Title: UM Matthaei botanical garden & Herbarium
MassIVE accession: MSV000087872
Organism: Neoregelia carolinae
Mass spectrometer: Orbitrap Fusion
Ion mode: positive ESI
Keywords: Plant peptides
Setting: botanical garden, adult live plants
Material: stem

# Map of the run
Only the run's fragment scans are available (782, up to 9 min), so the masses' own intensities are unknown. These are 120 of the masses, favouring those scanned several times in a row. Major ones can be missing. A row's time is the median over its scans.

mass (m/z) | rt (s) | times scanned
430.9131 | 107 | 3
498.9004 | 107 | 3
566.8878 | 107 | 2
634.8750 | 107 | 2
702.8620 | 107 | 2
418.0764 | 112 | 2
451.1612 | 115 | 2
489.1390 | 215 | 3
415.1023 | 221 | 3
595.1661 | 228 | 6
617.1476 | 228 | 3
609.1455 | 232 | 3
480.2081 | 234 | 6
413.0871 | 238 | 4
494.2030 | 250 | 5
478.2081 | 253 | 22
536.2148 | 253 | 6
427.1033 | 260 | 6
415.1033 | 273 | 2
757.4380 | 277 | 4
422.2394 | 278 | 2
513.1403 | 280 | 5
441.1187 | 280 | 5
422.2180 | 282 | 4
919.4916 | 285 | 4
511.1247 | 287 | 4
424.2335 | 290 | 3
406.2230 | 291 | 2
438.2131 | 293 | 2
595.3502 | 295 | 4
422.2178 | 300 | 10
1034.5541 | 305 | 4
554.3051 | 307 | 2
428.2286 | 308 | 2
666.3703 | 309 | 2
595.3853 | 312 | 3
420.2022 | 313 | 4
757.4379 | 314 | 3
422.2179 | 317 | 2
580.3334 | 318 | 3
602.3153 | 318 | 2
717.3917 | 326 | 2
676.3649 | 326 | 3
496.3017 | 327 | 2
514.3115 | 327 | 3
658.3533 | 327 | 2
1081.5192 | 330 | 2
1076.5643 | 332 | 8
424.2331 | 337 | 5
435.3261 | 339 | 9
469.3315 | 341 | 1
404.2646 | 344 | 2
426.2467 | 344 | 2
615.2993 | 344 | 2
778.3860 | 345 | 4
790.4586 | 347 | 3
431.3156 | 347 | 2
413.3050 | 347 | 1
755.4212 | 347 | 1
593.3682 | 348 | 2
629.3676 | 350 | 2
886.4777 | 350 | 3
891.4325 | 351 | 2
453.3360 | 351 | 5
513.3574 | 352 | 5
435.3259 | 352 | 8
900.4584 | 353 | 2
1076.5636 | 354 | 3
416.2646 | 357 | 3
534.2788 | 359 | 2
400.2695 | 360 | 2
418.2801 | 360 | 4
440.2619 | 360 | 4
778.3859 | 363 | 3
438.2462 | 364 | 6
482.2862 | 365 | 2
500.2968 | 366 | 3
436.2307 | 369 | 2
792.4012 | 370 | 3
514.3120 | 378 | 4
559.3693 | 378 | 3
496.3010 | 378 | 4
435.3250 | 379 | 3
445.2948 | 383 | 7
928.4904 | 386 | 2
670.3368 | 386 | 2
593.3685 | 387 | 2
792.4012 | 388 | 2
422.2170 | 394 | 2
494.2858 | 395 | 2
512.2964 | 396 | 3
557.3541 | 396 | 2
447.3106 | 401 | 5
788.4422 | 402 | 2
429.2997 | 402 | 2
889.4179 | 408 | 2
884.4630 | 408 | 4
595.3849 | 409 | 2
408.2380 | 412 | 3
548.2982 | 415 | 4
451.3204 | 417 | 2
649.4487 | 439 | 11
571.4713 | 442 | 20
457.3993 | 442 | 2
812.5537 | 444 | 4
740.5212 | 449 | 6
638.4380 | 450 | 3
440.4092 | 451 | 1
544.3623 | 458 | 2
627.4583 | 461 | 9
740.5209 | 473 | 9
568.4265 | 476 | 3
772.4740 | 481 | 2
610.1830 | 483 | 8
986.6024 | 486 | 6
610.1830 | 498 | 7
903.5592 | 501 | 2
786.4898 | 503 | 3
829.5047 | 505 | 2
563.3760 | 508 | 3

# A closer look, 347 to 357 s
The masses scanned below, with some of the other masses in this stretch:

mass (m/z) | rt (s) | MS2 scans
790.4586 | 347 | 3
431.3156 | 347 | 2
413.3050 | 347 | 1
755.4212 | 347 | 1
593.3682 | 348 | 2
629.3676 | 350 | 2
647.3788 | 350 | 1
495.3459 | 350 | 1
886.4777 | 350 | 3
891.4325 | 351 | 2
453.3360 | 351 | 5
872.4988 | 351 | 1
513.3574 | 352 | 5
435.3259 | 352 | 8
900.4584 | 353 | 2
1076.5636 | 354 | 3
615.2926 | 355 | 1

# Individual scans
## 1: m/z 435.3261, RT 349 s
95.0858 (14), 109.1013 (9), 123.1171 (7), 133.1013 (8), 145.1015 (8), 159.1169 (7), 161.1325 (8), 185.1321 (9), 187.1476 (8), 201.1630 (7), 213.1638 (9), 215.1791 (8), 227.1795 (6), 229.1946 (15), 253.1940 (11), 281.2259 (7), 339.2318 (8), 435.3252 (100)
Composition C30H43O2+; not identified further.
Peak assignments: 435.3252 precursor; 339.2318 C23H31O2+ (C7H12 lost); 281.2259 C21H29+; 253.1940 C19H25+; 229.1946 C17H25+; 227.1795 C17H23+; 215.1791 C16H23+; 213.1638 C16H21+; 201.1630 C15H21+; 187.1476 C14H19+; 185.1321 C14H17+; 161.1325 C12H17+; 159.1169 C12H15+; 145.1015 C11H13+; 133.1013 C10H13+; 123.1171 C9H15+; 109.1013 C8H13+; 95.0858 C7H11+

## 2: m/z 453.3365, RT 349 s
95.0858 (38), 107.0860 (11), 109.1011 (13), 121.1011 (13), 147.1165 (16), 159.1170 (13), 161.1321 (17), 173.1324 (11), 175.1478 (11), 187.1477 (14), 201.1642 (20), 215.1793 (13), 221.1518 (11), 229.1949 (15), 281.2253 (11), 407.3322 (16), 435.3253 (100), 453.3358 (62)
Level 3: related to the [M+H-H2O]+ ion of Maslinic acid, CC1(C)CCC2(C(=O)O)CCC3(C)C(=CCC4C5(C)CC(O)C(O)C(C)(C)C5CCC43C)C2C1, with -H2 (-2.0157 Da). (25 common, 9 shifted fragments) That gives C30H45O3+. The formula is firmer than the structure.
Peak assignments: 453.3358 precursor; 435.3253 C30H43O2+ (H2O lost); 407.3322 C29H43O+ (CH2O2 lost); 229.1949 C17H25+; 215.1793 C16H23+; 201.1642 C15H21+; 187.1477 C14H19+; 175.1478 C13H19+; 173.1324 C13H17+; 161.1321 C12H17+; 159.1170 C12H15+; 147.1165 C11H15+; 121.1011 C9H13+; 109.1011 C8H13+; 107.0860 C8H11+; 95.0858 C7H11+

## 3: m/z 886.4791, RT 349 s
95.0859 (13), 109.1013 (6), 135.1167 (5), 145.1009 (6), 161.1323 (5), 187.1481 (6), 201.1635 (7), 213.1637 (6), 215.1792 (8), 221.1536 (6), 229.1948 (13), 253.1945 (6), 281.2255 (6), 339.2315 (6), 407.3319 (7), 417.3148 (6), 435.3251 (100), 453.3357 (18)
C44H72NO17+; most likely C44H68O17 as [M+NH4]+. No structure assigned.
Peak assignments: 453.3357 C30H45O3+; 435.3251 C30H43O2+; 417.3148 C30H41O+; 407.3319 C29H43O+; 339.2315 C23H31O2+; 281.2255 C21H29+; 253.1945 C19H25+; 229.1948 C17H25+; 221.1536 C14H21O2+; 215.1792 C16H23+; 213.1637 C16H21+; 201.1635 C15H21+; 187.1481 C14H19+; 161.1323 C12H17+; 145.1009 C11H13+; 135.1167 C10H15+; 109.1013 C8H13+; 95.0859 C7H11+

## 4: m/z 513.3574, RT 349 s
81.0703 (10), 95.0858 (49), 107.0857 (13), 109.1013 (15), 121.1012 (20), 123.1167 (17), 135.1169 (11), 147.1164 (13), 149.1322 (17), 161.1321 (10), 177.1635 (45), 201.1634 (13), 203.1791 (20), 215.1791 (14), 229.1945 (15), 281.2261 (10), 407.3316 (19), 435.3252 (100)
Composition C32H49O5+; not identified further.
Peak assignments: 435.3252 C30H43O2+ (C2H6O3 lost); 407.3316 C29H43O+; 281.2261 C21H29+; 229.1945 C17H25+; 215.1791 C16H23+; 203.1791 C15H23+; 201.1634 C15H21+; 177.1635 C13H21+; 161.1321 C12H17+; 149.1322 C11H17+; 147.1164 C11H15+; 135.1169 C10H15+; 123.1167 C9H15+; 121.1012 C9H13+; 109.1013 C8H13+; 107.0857 C8H11+; 95.0858 C7H11+; 81.0703 C6H9+

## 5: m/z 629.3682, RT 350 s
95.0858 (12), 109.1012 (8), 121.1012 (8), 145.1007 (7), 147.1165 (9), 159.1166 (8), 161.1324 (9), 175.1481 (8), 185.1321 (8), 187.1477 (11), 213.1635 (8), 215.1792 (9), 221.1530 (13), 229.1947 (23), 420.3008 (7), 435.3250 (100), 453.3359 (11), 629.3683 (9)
Composition C36H53O9+; not identified further.
Peak assignments: 629.3683 precursor; 453.3359 C30H45O3+; 435.3250 C30H43O2+; 229.1947 C17H25+; 221.1530 C14H21O2+; 215.1792 C16H23+; 213.1635 C16H21+; 187.1477 C14H19+; 185.1321 C14H17+; 175.1481 C13H19+; 161.1324 C12H17+; 159.1166 C12H15+; 147.1165 C11H15+; 145.1007 C11H13+; 121.1012 C9H13+; 109.1012 C8H13+; 95.0858 C7H11+

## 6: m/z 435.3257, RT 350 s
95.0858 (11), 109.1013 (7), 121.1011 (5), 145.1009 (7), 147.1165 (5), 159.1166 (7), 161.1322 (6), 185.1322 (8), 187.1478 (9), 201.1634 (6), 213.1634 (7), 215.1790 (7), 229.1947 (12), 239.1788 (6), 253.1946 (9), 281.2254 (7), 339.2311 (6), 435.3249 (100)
Composition C30H43O2+; not identified further.
Peak assignments: 435.3249 precursor; 339.2311 C23H31O2+ (C7H12 lost); 281.2254 C21H29+; 253.1946 C19H25+; 239.1788 C18H23+; 229.1947 C17H25+; 215.1790 C16H23+; 213.1634 C16H21+; 201.1634 C15H21+; 187.1478 C14H19+; 185.1322 C14H17+; 161.1322 C12H17+; 159.1166 C12H15+; 147.1165 C11H15+; 145.1009 C11H13+; 121.1011 C9H13+; 109.1013 C8H13+; 95.0858 C7H11+

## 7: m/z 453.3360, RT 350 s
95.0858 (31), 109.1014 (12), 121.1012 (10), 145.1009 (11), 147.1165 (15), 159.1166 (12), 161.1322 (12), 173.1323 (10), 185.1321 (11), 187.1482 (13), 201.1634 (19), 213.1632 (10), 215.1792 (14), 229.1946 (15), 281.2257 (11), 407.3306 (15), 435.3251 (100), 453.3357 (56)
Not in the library, but it fragments like a known compound (CC(CCCNc1ccc(O)cc1)C1CCC2C3CC(O)C4CC(O)CCC4(C)C3CCC12C) offset by -17.0265 = -H3N. (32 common, 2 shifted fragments) Ion formula C30H45O3+. The link is tentative.
Peak assignments: 453.3357 precursor; 435.3251 C30H43O2+ (H2O lost); 229.1946 C17H25+; 215.1792 C16H23+; 213.1632 C16H21+; 201.1634 C15H21+; 187.1482 C14H19+; 185.1321 C14H17+; 173.1323 C13H17+; 161.1322 C12H17+; 159.1166 C12H15+; 147.1165 C11H15+; 145.1009 C11H13+; 121.1012 C9H13+; 109.1014 C8H13+; 95.0858 C7H11+

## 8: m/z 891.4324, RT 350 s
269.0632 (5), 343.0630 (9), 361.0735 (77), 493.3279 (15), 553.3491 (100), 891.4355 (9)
Elutes with scan 3, and together they fit one molecule, C44H68O17, as [M+NH4]+ there and [M+Na]+ here. The ion is then C44H68NaO17+.
Ranked candidates for C44H68O17 [M+Na]+: CC(=O)OC1CC(C)(C(=O)O)CC2C3=CCC4C5(C)CCC(OC6OC(C(=O)O)C(O)C(O)C6OC6OC(CO)C(O)C(O)C6O)C(C)(CO)C5CCC4(C)C3(C)CCC12C (in silico): 0.12; none of these: 0.88
Peak assignments: 891.4355 precursor; 553.3491 C32H50NaO6+; 493.3279 C30H46NaO4+; 361.0735 C12H18NaO11+; 343.0630 C12H16NaO10+; 269.0632 C10H14NaO7+

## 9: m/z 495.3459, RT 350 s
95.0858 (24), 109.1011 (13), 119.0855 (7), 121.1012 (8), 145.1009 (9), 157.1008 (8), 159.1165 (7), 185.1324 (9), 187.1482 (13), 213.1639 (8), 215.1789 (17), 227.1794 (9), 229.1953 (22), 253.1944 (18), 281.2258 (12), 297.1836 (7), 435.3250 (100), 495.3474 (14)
Ion formula probably C32H47O4+.
Peak assignments: 495.3474 precursor; 435.3250 C30H43O2+ (C2H4O2 lost); 281.2258 C21H29+; 253.1944 C19H25+; 229.1953 C17H25+; 227.1794 C17H23+; 215.1789 C16H23+; 213.1639 C16H21+; 187.1482 C14H19+; 185.1324 C14H17+; 159.1165 C12H15+; 157.1008 C12H13+; 145.1009 C11H13+; 121.1012 C9H13+; 119.0855 C9H11+; 109.1011 C8H13+; 95.0858 C7H11+

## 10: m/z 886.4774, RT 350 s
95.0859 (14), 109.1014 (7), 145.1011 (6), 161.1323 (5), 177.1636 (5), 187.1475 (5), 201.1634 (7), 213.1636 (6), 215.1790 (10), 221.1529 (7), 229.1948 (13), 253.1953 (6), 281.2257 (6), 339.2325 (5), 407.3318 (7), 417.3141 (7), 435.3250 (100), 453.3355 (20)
C44H72NO17+; most likely C44H68O17 as [M+NH4]+. No structure assigned.
Peak assignments: 453.3355 C30H45O3+; 435.3250 C30H43O2+; 417.3141 C30H41O+; 407.3318 C29H43O+; 339.2325 C23H31O2+; 281.2257 C21H29+; 253.1953 C19H25+; 229.1948 C17H25+; 221.1529 C14H21O2+; 215.1790 C16H23+; 213.1636 C16H21+; 201.1634 C15H21+; 187.1475 C14H19+; 177.1636 C13H21+; 161.1323 C12H17+; 145.1011 C11H13+; 109.1014 C8H13+; 95.0859 C7H11+

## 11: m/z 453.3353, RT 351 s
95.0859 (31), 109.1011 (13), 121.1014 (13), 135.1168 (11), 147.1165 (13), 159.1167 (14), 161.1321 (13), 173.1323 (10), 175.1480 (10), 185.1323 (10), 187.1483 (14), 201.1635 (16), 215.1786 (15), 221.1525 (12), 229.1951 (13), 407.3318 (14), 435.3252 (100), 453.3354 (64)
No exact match. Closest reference: Maslinic acid, CC1(C)CCC2(C(=O)O)CCC3(C)C(=CCC4C5(C)CC(O)C(O)C(C)(C)C5CCC43C)C2C1 ([M+H-H2O]+ 455.3520), shifted by -2.0157 (-H2). (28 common, 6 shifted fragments) Ion formula C30H45O3+. The link is tentative.
Peak assignments: 453.3354 precursor; 435.3252 C30H43O2+ (H2O lost); 407.3318 C29H43O+ (CH2O2 lost); 229.1951 C17H25+; 215.1786 C16H23+; 201.1635 C15H21+; 187.1483 C14H19+; 185.1323 C14H17+; 175.1480 C13H19+; 173.1323 C13H17+; 161.1321 C12H17+; 159.1167 C12H15+; 147.1165 C11H15+; 135.1168 C10H15+; 121.1014 C9H13+; 109.1011 C8H13+; 95.0859 C7H11+

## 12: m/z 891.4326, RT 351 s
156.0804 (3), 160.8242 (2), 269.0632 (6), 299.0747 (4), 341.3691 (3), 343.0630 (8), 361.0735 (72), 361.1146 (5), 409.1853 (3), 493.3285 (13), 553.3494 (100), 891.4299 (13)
Appears at about the same time as scan 3, and together they fit one molecule, C44H68O17, as [M+NH4]+ there and [M+Na]+ here. That would make the ion C44H68NaO17+.
Ranked candidates for C44H68O17 [M+Na]+: CC(=O)OC1CC(C)(C(=O)O)CC2C3=CCC4C5(C)CCC(OC6OC(C(=O)O)C(O)C(O)C6OC6OC(CO)C(O)C(O)C6O)C(C)(CO)C5CCC4(C)C3(C)CCC12C (in silico): 0.12; none of these: 0.88
Peak assignments: 891.4299 precursor; 553.3494 C32H50NaO6+; 493.3285 C30H46NaO4+; 361.1146 C15H21O10+; 361.0735 C12H18NaO11+; 343.0630 C12H16NaO10+; 269.0632 C10H14NaO7+

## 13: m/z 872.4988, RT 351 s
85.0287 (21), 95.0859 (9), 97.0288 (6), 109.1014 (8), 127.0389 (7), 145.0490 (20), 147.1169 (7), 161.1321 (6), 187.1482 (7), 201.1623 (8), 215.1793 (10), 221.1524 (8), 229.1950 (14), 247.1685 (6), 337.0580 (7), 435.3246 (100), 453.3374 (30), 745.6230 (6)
C44H74NO16+; most likely C44H70O16 as [M+NH4]+. No structure assigned.
Peak assignments: 453.3374 C30H45O3+; 435.3246 C30H43O2+; 247.1685 C16H23O2+; 229.1950 C17H25+; 215.1793 C16H23+; 187.1482 C14H19+; 161.1321 C12H17+; 147.1169 C11H15+; 145.0490 C6H9O4+; 127.0389 C6H7O3+; 109.1014 C8H13+; 97.0288 C5H5O2+; 95.0859 C7H11+; 85.0287 C4H5O2+

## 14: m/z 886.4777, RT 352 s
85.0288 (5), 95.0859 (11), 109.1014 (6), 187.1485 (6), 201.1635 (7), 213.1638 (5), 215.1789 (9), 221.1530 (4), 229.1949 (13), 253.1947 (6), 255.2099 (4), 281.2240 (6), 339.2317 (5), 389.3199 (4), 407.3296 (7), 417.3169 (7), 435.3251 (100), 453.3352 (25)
C44H72NO17+; most likely C44H68O17 as [M+NH4]+. No structure assigned.
Peak assignments: 453.3352 C30H45O3+; 435.3251 C30H43O2+; 417.3169 C30H41O+; 407.3296 C29H43O+; 389.3199 C29H41+; 339.2317 C23H31O2+; 255.2099 C19H27+; 253.1947 C19H25+; 229.1949 C17H25+; 221.1530 C14H21O2+; 215.1789 C16H23+; 213.1638 C16H21+; 201.1635 C15H21+; 187.1485 C14H19+; 109.1014 C8H13+; 95.0859 C7H11+; 85.0288 C4H5O2+

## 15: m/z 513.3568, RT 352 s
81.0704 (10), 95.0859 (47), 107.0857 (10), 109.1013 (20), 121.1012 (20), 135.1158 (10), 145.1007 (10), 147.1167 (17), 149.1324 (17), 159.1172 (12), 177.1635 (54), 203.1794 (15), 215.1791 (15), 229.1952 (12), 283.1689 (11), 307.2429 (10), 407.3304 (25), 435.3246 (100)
Composition C32H49O5+; not identified further.
Peak assignments: 435.3246 C30H43O2+ (C2H6O3 lost); 407.3304 C29H43O+; 307.2429 C23H31+; 283.1689 C19H23O2+; 229.1952 C17H25+; 215.1791 C16H23+; 203.1794 C15H23+; 177.1635 C13H21+; 159.1172 C12H15+; 149.1324 C11H17+; 147.1167 C11H15+; 145.1007 C11H13+; 121.1012 C9H13+; 109.1013 C8H13+; 107.0857 C8H11+; 95.0859 C7H11+; 81.0704 C6H9+

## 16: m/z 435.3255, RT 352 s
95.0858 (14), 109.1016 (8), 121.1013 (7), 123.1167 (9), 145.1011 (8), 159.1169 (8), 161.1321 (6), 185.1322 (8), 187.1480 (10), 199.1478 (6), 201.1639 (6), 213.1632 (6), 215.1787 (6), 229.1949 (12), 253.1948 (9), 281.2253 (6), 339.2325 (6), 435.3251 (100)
Composition C30H43O2+; not identified further.
Peak assignments: 435.3251 precursor; 339.2325 C23H31O2+ (C7H12 lost); 281.2253 C21H29+; 253.1948 C19H25+; 229.1949 C17H25+; 215.1787 C16H23+; 213.1632 C16H21+; 201.1639 C15H21+; 199.1478 C15H19+; 187.1480 C14H19+; 185.1322 C14H17+; 161.1321 C12H17+; 159.1169 C12H15+; 145.1011 C11H13+; 123.1167 C9H15+; 121.1013 C9H13+; 109.1016 C8H13+; 95.0858 C7H11+

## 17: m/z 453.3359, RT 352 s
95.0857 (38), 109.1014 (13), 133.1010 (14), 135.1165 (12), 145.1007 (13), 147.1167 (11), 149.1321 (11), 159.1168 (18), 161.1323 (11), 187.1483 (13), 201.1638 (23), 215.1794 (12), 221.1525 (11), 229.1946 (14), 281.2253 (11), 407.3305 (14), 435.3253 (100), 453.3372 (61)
Composition C30H45O3+; not identified further.
Peak assignments: 453.3372 precursor; 435.3253 C30H43O2+ (H2O lost); 407.3305 C29H43O+ (CH2O2 lost); 281.2253 C21H29+; 229.1946 C17H25+; 215.1794 C16H23+; 201.1638 C15H21+; 187.1483 C14H19+; 161.1323 C12H17+; 159.1168 C12H15+; 149.1321 C11H17+; 147.1167 C11H15+; 145.1007 C11H13+; 135.1165 C10H15+; 133.1010 C10H13+; 109.1014 C8H13+; 95.0857 C7H11+

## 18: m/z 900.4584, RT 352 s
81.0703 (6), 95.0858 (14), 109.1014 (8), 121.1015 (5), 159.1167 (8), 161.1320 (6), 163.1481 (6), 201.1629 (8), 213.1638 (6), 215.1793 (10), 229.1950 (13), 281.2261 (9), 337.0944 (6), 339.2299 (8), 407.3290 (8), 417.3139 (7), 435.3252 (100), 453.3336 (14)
C44H70NO18+; most likely C44H66O18 as [M+NH4]+. No structure assigned.
Peak assignments: 435.3252 C30H43O2+; 417.3139 C30H41O+; 281.2261 C21H29+; 229.1950 C17H25+; 215.1793 C16H23+; 213.1638 C16H21+; 201.1629 C15H21+; 163.1481 C12H19+; 161.1320 C12H17+; 159.1167 C12H15+; 121.1015 C9H13+; 109.1014 C8H13+; 95.0858 C7H11+; 81.0703 C6H9+

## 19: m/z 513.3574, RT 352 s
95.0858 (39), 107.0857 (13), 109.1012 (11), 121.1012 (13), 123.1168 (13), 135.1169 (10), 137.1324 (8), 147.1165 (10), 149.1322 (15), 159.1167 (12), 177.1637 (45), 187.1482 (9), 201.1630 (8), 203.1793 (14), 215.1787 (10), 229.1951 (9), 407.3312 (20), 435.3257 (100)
Composition C32H49O5+; not identified further.
Peak assignments: 435.3257 C30H43O2+ (C2H6O3 lost); 407.3312 C29H43O+; 229.1951 C17H25+; 215.1787 C16H23+; 203.1793 C15H23+; 201.1630 C15H21+; 187.1482 C14H19+; 177.1637 C13H21+; 159.1167 C12H15+; 149.1322 C11H17+; 147.1165 C11H15+; 137.1324 C10H17+; 135.1169 C10H15+; 123.1168 C9H15+; 121.1012 C9H13+; 109.1012 C8H13+; 107.0857 C8H11+; 95.0858 C7H11+

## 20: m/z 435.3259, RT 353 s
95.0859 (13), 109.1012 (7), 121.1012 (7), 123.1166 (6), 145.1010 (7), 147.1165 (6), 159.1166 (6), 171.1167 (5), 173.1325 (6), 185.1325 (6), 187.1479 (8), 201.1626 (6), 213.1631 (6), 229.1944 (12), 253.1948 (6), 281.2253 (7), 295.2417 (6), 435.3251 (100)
Composition C30H43O2+; not identified further.
Peak assignments: 435.3251 precursor; 295.2417 C22H31+; 281.2253 C21H29+; 253.1948 C19H25+; 229.1944 C17H25+; 213.1631 C16H21+; 187.1479 C14H19+; 185.1325 C14H17+; 173.1325 C13H17+; 171.1167 C13H15+; 159.1166 C12H15+; 147.1165 C11H15+; 145.1010 C11H13+; 123.1166 C9H15+; 121.1012 C9H13+; 109.1012 C8H13+; 95.0859 C7H11+

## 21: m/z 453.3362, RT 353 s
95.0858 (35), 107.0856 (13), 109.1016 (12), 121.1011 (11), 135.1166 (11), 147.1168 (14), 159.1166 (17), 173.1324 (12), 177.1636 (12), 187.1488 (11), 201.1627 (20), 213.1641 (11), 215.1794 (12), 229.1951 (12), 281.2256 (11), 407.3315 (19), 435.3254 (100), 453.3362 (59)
Level 3: related to the [M+H-H2O]+ ion of Maslinic acid, CC1(C)CCC2(C(=O)O)CCC3(C)C(=CCC4C5(C)CC(O)C(O)C(C)(C)C5CCC43C)C2C1, with -H2 (-2.0157 Da). 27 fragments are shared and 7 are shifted. Ion formula C30H45O3+. Treat the relationship as a lead only.
Peak assignments: 453.3362 precursor; 435.3254 C30H43O2+ (H2O lost); 407.3315 C29H43O+ (CH2O2 lost); 229.1951 C17H25+; 215.1794 C16H23+; 213.1641 C16H21+; 187.1488 C14H19+; 173.1324 C13H17+; 159.1166 C12H15+; 147.1168 C11H15+; 135.1166 C10H15+; 121.1011 C9H13+; 109.1016 C8H13+; 107.0856 C8H11+; 95.0858 C7H11+

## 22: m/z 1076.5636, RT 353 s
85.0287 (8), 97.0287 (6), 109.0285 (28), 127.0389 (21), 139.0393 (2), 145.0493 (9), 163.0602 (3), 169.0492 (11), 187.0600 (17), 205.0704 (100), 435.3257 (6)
C52H86NO22+; most likely C52H82O22 as [M+NH4]+. No structure assigned.
Peak assignments: 435.3257 C30H43O2+; 205.0704 C8H13O6+; 187.0600 C8H11O5+; 169.0492 C8H9O4+; 145.0493 C6H9O4+; 127.0389 C6H7O3+; 109.0285 C6H5O2+; 97.0287 C5H5O2+; 85.0287 C4H5O2+

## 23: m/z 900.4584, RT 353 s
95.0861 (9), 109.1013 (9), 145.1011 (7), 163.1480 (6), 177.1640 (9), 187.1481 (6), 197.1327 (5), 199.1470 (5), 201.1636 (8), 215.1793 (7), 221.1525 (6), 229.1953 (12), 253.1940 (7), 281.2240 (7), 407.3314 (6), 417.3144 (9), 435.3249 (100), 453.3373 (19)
C44H70NO18+; most likely C44H66O18 as [M+NH4]+. No structure assigned.
Peak assignments: 453.3373 C30H45O3+; 435.3249 C30H43O2+; 417.3144 C30H41O+; 407.3314 C29H43O+; 253.1940 C19H25+; 229.1953 C17H25+; 215.1793 C16H23+; 201.1636 C15H21+; 197.1327 C15H17+; 187.1481 C14H19+; 177.1640 C13H21+; 163.1480 C12H19+; 145.1011 C11H13+; 109.1013 C8H13+; 95.0861 C7H11+

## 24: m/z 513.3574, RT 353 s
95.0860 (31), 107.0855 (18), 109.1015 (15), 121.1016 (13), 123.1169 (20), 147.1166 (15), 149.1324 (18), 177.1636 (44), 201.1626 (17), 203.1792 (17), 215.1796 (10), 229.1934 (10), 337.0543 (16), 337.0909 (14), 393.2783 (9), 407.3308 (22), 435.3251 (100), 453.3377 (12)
Composition C32H49O5+; not identified further.
Peak assignments: 453.3377 C30H45O3+ (C2H4O2 lost); 435.3251 C30H43O2+ (C2H6O3 lost); 407.3308 C29H43O+; 393.2783 C27H37O2+; 215.1796 C16H23+; 203.1792 C15H23+; 177.1636 C13H21+; 149.1324 C11H17+; 147.1166 C11H15+; 123.1169 C9H15+; 121.1016 C9H13+; 109.1015 C8H13+; 107.0855 C8H11+; 95.0860 C7H11+

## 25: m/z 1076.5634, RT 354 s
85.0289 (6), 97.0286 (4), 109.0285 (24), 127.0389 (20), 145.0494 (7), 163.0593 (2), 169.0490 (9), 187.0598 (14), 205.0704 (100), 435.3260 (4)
C52H86NO22+; most likely C52H82O22 as [M+NH4]+. No structure assigned.
Peak assignments: 435.3260 C30H43O2+; 205.0704 C8H13O6+; 187.0598 C8H11O5+; 169.0490 C8H9O4+; 145.0494 C6H9O4+; 127.0389 C6H7O3+; 109.0285 C6H5O2+; 85.0289 C4H5O2+

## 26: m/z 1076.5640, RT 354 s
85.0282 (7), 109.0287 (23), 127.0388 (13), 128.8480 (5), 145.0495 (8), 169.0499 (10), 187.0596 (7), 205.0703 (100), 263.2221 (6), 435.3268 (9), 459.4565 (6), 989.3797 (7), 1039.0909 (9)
C52H86NO22+; most likely C52H82O22 as [M+NH4]+. No structure assigned.
Peak assignments: 459.4565 C32H59O+; 435.3268 C30H43O2+; 263.2221 C14H31O4+; 205.0703 C8H13O6+; 187.0596 C8H11O5+; 169.0499 C8H9O4+; 145.0495 C6H9O4+; 127.0388 C6H7O3+; 109.0287 C6H5O2+; 85.0282 C4H5O2+

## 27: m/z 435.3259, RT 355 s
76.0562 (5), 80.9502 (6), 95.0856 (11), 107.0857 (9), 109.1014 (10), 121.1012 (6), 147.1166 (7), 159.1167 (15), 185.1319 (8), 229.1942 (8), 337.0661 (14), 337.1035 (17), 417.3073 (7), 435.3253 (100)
Ion formula probably C30H43O2+.
Peak assignments: 435.3253 precursor; 229.1942 C17H25+; 185.1319 C14H17+; 159.1167 C12H15+; 147.1166 C11H15+; 121.1012 C9H13+; 109.1014 C8H13+; 107.0857 C8H11+; 95.0856 C7H11+

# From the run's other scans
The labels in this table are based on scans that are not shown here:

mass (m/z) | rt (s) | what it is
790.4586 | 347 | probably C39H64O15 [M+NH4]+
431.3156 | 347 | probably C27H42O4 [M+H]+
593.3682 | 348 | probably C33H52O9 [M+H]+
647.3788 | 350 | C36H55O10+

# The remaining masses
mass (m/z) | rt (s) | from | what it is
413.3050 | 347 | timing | probably [M+H-H2O]+ of the molecule that gives 431.3156 (C27H42O4)
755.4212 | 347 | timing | probably [M+H-H2O]+ of the molecule that gives 790.4586 (C39H64O15)
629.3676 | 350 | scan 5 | C36H53O9+
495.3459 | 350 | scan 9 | tentatively C32H47O4+
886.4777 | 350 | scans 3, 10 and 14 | probably C44H68O17 [M+NH4]+
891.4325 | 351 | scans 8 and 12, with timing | probably [M+Na]+ of the molecule that gives 886.4777 (C44H68O17)
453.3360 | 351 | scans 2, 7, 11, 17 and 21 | C30H45O3+
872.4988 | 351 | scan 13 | probably C44H70O16 [M+NH4]+
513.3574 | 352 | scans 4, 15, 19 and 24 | C32H49O5+
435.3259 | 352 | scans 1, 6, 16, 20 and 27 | C30H43O2+
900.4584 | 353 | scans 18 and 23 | probably C44H66O18 [M+NH4]+
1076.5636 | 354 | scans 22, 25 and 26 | probably C52H82O22 [M+NH4]+
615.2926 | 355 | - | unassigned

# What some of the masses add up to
- At 347 s, 2 masses probably come from one molecule, C39H64O15: 790.4586 [M+NH4]+ and 755.4212 [M+H-H2O]+.
- At 347 s, 2 masses probably come from one molecule, C27H42O4: 431.3156 [M+H]+ and 413.3050 [M+H-H2O]+.
- At 350 s, 2 masses probably come from one molecule, C44H68O17: 886.4777 [M+NH4]+ and 891.4325 [M+Na]+.